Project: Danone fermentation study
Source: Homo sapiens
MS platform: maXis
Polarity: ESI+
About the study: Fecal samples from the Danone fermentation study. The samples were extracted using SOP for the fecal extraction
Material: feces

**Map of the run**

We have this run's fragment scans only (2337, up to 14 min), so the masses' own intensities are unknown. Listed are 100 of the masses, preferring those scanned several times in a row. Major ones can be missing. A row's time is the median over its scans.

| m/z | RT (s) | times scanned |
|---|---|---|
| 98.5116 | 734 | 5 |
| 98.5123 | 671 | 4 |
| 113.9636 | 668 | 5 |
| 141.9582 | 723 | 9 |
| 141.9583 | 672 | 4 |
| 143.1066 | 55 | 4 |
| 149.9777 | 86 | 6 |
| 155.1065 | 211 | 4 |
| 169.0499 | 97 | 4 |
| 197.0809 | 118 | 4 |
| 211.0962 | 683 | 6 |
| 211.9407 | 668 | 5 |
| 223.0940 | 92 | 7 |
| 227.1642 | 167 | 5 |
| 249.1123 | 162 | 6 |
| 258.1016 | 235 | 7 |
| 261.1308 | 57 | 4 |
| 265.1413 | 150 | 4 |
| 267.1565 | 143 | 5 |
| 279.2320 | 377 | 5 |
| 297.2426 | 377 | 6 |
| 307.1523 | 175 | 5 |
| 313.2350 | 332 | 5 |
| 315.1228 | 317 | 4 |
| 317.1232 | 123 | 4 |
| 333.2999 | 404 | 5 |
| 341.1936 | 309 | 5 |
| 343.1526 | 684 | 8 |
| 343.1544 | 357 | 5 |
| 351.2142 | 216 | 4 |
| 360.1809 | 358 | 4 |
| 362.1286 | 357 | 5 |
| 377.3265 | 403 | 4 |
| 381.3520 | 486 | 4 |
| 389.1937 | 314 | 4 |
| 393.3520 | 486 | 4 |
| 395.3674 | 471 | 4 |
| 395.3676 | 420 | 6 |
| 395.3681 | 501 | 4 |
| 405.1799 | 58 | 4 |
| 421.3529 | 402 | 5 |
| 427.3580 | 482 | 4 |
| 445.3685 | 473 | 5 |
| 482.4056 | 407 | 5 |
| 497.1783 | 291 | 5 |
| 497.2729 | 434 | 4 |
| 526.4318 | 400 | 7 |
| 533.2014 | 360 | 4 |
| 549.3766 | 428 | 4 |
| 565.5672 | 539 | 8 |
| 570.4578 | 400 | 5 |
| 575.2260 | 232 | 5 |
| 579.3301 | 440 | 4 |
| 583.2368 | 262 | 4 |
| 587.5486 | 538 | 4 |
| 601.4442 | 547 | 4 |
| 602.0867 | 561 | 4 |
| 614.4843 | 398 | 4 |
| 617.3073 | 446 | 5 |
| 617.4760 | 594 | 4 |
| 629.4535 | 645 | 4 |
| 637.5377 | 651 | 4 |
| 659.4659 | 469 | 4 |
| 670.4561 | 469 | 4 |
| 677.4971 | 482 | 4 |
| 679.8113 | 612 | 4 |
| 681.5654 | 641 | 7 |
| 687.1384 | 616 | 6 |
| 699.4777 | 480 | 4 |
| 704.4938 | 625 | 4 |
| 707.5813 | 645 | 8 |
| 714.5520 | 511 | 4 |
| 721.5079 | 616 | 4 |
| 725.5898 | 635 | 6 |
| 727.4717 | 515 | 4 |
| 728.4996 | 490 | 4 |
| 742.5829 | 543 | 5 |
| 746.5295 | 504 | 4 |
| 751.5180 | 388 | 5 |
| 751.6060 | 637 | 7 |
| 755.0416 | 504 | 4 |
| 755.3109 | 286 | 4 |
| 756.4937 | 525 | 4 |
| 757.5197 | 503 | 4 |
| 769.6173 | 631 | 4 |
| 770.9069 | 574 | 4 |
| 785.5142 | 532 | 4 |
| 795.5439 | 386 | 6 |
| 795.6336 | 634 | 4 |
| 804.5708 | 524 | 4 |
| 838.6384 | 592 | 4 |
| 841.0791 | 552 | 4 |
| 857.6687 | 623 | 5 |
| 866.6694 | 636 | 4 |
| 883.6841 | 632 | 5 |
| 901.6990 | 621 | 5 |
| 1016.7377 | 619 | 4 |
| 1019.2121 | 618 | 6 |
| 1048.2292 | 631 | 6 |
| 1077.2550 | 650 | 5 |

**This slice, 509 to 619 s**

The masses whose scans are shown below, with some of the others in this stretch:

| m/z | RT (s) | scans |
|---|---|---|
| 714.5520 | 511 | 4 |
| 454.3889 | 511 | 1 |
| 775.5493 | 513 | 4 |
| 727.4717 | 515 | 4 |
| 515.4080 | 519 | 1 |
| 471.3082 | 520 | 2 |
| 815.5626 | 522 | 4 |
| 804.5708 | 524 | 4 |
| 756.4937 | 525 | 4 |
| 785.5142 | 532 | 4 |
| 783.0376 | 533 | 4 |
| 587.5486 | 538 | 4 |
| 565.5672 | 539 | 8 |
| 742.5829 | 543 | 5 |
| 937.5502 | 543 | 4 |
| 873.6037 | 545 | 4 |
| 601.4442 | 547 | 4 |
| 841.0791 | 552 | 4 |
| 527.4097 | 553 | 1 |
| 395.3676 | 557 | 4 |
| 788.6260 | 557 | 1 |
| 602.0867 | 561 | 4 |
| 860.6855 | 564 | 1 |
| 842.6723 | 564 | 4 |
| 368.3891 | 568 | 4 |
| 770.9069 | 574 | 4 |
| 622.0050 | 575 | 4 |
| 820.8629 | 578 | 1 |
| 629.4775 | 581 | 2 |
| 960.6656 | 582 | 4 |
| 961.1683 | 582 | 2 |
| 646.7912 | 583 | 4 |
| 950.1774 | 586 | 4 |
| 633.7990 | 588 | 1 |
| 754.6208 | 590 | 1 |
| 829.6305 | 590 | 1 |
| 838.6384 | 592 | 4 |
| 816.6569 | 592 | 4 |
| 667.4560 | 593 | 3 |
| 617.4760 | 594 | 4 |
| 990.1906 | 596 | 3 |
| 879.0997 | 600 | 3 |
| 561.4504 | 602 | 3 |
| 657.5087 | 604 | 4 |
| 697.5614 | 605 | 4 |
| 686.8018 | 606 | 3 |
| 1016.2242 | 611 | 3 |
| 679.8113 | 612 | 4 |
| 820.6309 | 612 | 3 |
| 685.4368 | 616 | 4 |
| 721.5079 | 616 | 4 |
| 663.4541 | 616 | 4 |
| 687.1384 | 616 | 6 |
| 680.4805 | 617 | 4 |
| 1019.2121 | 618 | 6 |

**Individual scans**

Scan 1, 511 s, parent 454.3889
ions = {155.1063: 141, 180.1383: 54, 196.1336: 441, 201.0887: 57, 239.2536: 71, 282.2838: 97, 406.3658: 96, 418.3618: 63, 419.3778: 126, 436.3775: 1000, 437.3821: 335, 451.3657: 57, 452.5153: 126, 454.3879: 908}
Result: Tentative composition C27H52NO4+.
Fragment ions: m/z 155.1063 C9H15O2+; m/z 180.1383 C11H18NO+; m/z 196.1336 C11H18NO2+; m/z 406.3658 C26H48NO2+ loss of CH4O2; m/z 436.3775 C27H50NO3+ loss of H2O; m/z 454.3879 precursor

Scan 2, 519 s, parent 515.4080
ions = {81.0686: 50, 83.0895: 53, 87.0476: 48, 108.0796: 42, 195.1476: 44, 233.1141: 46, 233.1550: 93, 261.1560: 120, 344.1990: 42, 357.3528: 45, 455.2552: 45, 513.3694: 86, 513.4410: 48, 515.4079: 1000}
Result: No formula scored well. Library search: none.

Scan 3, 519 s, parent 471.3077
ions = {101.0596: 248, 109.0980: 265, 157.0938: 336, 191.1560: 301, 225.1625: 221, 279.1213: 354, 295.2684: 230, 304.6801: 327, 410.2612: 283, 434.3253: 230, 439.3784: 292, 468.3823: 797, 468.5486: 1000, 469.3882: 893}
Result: No formula scored well. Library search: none.

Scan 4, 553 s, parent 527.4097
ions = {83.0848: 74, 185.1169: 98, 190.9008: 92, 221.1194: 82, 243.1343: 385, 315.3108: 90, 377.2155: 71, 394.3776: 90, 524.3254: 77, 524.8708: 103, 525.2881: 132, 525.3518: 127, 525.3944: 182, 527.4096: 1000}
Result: Tentative composition C34H55O4+. Another ion of the same compound would help confirm this.

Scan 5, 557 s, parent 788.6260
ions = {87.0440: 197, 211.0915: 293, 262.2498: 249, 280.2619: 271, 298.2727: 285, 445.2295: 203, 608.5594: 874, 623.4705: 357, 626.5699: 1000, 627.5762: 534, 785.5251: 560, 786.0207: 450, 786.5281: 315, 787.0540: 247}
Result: Likely formula C44H85NO10 ([M+H]+, ion C44H86NO10+).
Fragment ions: m/z 87.0440 C4H7O2+; m/z 280.2619 C18H34NO+; m/z 298.2727 C18H36NO2+; m/z 608.5594 C38H74NO4+ loss of C6H12O6; m/z 623.4705 C33H67O10+ loss of C11H19N; m/z 626.5699 C38H76NO5+ loss of C6H10O5

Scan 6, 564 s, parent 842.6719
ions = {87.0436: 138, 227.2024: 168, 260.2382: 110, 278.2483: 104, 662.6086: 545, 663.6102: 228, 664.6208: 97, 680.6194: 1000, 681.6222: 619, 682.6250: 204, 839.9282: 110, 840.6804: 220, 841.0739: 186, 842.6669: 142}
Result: Likely formula C48H91NO10 ([M+H]+, ion C48H92NO10+).
Fragment ions: m/z 87.0436 C4H7O2+; m/z 260.2382 C18H30N+; m/z 278.2483 C18H32NO+; m/z 662.6086 C42H80NO4+ loss of C6H12O6; m/z 664.6208 C42H82NO4+ loss of C6H10O6; m/z 680.6194 C42H82NO5+ loss of C6H10O5; m/z 842.6669 precursor

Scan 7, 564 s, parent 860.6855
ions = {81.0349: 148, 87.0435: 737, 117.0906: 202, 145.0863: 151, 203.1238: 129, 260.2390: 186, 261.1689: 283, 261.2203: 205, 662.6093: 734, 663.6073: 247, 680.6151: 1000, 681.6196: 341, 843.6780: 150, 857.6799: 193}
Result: By mass alone: 145.0863 C7H13O3+, 87.0435 C4H7O2+. No formula scored well. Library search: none.

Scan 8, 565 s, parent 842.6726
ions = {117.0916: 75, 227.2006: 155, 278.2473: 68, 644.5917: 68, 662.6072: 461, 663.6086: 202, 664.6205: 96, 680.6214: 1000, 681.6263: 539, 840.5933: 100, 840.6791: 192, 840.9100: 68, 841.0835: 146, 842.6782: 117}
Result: Likely formula C48H91NO10 ([M+H]+, ion C48H92NO10+).
Fragment ions: m/z 117.0916 C6H13O2+; m/z 227.2006 C14H27O2+; m/z 278.2473 C18H32NO+; m/z 662.6072 C42H80NO4+ loss of C6H12O6; m/z 664.6205 C42H82NO4+ loss of C6H10O6; m/z 680.6214 C42H82NO5+ loss of C6H10O5; m/z 842.6782 precursor

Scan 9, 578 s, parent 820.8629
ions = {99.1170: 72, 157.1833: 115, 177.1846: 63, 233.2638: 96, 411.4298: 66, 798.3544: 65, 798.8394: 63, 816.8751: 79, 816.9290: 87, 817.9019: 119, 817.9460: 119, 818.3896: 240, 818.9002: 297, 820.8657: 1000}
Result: By mass alone: 99.1170 C7H15+. No formula scored well. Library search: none.

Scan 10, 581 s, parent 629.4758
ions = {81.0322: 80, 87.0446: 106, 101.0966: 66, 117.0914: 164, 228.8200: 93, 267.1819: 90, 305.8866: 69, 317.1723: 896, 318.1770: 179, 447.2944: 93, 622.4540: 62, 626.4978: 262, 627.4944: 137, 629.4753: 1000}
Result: By mass alone: 117.0914 C6H13O2+, 101.0966 C6H13O+, 87.0446 C4H7O2+. No formula scored well. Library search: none.

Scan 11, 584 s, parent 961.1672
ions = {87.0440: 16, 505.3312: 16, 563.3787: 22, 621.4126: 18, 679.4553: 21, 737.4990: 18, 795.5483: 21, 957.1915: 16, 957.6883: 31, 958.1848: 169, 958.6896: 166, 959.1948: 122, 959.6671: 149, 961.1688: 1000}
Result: By mass alone: 87.0440 C4H7O2+. No formula scored well. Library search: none.

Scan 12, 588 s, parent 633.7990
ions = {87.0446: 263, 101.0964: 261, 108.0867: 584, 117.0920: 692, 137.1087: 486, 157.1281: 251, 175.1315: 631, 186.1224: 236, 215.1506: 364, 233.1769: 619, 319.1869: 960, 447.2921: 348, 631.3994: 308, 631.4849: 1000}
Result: By mass alone: 101.0964 C6H13O+, 87.0446 C4H7O2+. No formula scored well. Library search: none.

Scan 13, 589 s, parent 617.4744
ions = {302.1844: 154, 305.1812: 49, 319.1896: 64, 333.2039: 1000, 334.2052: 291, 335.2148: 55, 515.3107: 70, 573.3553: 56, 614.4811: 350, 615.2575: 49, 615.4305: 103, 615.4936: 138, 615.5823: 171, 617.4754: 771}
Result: Tentative composition C36H66NaO6+.
Fragment ions: m/z 302.1844 C17H27NaO3+•; m/z 319.1896 C19H27O4+; m/z 617.4754 precursor

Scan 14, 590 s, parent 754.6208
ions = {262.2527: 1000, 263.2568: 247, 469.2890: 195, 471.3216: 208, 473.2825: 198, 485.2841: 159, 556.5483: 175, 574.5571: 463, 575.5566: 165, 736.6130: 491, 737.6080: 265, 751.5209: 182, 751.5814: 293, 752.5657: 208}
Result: Likely formula C44H83NO8 ([M+H]+, ion C44H84NO8+).

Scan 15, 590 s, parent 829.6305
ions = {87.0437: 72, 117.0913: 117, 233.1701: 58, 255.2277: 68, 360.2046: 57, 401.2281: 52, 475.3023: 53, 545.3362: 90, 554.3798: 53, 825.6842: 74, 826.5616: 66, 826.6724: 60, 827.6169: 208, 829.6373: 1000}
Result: By mass alone: 117.0913 C6H13O2+, 87.0437 C4H7O2+. No formula scored well. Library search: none.

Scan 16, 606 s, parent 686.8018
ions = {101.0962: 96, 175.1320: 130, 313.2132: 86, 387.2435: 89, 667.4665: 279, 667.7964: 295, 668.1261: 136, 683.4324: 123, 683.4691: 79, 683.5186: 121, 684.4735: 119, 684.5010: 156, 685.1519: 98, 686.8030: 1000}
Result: By mass alone: 101.0962 C6H13O+. No formula scored well. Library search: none.

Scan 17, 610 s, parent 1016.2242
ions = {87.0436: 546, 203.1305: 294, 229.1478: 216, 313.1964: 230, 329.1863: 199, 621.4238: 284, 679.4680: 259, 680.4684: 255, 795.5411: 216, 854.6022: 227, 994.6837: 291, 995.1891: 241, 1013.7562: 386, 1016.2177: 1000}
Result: By mass alone: 87.0436 C4H7O2+. No formula scored well. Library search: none.

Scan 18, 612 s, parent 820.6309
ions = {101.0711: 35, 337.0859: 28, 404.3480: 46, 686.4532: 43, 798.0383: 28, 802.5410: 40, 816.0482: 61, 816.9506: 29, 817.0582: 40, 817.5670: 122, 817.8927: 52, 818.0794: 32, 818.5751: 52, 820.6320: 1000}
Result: By mass alone: 101.0711 C4H9N2O+. No formula scored well. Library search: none.

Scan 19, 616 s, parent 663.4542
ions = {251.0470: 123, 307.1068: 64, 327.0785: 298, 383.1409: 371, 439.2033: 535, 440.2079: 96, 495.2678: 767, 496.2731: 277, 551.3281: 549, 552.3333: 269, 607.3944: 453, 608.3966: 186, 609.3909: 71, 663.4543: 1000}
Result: Putatively Tris(2,4-di-tert-butylphenyl)phosphate (C42H63O4P, [M+H]+): CC(C)(C)c1ccc(OP(=O)(Oc2ccc(C(C)(C)C)cc2C(C)(C)C)Oc2ccc(C(C)(C)C)cc2C(C)(C)C)c(C(C)(C)C)c1. (Organic phosphoric acids and derivatives).
Fragment ions: m/z 383.1409 C22H24O4P+; m/z 439.2033 C26H32O4P+; m/z 495.2678 C30H40O4P+ loss of C12H24; m/z 551.3281 C34H48O4P+ loss of C8H16; m/z 663.4543 precursor

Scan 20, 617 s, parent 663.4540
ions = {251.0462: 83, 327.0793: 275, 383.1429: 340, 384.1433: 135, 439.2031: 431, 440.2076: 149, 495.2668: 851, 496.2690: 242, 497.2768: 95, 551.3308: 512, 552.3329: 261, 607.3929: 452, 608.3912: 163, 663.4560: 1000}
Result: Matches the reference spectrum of Tris(2,4-di-tert-butylphenyl)phosphate. Formula C42H63O4P, ion [M+H]+, structure CC(C)(C)c1ccc(OP(=O)(Oc2ccc(C(C)(C)C)cc2C(C)(C)C)Oc2ccc(C(C)(C)C)cc2C(C)(C)C)c(C(C)(C)C)c1. Class: Organic acids and derivatives > Organic phosphoric acids and derivatives.
Fragment ions: m/z 439.2031 C26H32O4P+; m/z 495.2668 C30H40O4P+ loss of C12H24; m/z 551.3308 C34H48O4P+ loss of C8H16; m/z 552.3329 C34H49O4P+•; m/z 607.3929 C38H56O4P+ loss of C4H8; m/z 663.4560 precursor

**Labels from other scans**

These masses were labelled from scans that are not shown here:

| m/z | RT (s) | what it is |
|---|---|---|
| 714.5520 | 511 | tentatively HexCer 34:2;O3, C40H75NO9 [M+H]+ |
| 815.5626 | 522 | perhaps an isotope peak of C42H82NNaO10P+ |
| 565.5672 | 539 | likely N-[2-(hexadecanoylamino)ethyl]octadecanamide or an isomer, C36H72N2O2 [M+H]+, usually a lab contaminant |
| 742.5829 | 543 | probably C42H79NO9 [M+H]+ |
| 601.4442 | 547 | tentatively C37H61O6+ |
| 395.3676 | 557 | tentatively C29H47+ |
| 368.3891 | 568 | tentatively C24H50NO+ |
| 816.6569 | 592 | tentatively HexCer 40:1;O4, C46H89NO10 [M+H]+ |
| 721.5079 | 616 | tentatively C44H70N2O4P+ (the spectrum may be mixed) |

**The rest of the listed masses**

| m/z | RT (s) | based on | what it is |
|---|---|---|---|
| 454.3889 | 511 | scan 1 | tentatively C27H52NO4+ |
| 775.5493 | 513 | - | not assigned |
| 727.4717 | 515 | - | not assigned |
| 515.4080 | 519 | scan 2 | not assigned |
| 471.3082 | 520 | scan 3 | not assigned |
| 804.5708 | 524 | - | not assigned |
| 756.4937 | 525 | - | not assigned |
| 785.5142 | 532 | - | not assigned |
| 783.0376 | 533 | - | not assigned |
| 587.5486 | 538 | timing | probably [M+Na]+ of the molecule that gives 565.5672 (likely N-[2-(hexadecanoylamino)ethyl]octadecanamide or an isomer), usually a lab contaminant |
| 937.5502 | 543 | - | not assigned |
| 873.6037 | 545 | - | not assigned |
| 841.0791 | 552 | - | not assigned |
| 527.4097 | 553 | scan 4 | tentatively C34H55O4+ |
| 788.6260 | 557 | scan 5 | probably C44H85NO10 [M+H]+ |
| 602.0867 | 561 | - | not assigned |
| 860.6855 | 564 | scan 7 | not assigned |
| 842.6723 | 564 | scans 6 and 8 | probably C48H91NO10 [M+H]+ |
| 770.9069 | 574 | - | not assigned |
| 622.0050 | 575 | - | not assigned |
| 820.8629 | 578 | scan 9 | not assigned |
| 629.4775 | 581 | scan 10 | not assigned |
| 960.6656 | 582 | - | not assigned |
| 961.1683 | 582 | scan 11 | not assigned |
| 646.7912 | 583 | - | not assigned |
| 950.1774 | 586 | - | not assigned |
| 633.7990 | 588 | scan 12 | not assigned |
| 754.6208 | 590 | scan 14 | probably C44H83NO8 [M+H]+ |
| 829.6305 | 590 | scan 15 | not assigned |
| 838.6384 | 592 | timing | probably [M+Na]+ of the molecule that gives 816.6569 (tentatively HexCer 40:1;O4) |
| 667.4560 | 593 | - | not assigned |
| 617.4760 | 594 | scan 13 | tentatively C36H66NaO6+ |
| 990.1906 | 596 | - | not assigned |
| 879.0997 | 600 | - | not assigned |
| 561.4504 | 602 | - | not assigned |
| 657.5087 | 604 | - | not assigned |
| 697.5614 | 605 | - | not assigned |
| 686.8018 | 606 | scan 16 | not assigned |
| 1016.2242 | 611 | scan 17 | not assigned |
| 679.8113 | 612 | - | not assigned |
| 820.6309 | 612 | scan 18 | not assigned |
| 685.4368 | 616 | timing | probably [M+Na]+ of the molecule that gives 663.4541 (putatively Tris(2,4-di-tert-butylphenyl)phosphate), usually a lab contaminant |
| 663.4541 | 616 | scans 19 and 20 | putatively Tris(2,4-di-tert-butylphenyl)phosphate, C42H63O4P [M+H]+, usually a lab contaminant |
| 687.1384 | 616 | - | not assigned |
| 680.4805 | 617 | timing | probably [M+NH4]+ of the molecule that gives 663.4541 (putatively Tris(2,4-di-tert-butylphenyl)phosphate), usually a lab contaminant |
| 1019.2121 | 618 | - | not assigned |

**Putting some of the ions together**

- At 539 s, 2 masses probably come from one molecule, likely N-[2-(hexadecanoylamino)ethyl]octadecanamide or an isomer (C36H72N2O2), usually a lab contaminant: 565.5672 [M+H]+ and 587.5486 [M+Na]+.
- At 592 s, 2 masses probably come from one molecule, tentatively HexCer 40:1;O4 (C46H89NO10): 816.6569 [M+H]+ and 838.6384 [M+Na]+.
- At 616 s, 3 masses probably come from one molecule, putatively Tris(2,4-di-tert-butylphenyl)phosphate (C42H63O4P), usually a lab contaminant: 663.4541 [M+H]+, 685.4368 [M+Na]+ and 680.4805 [M+NH4]+.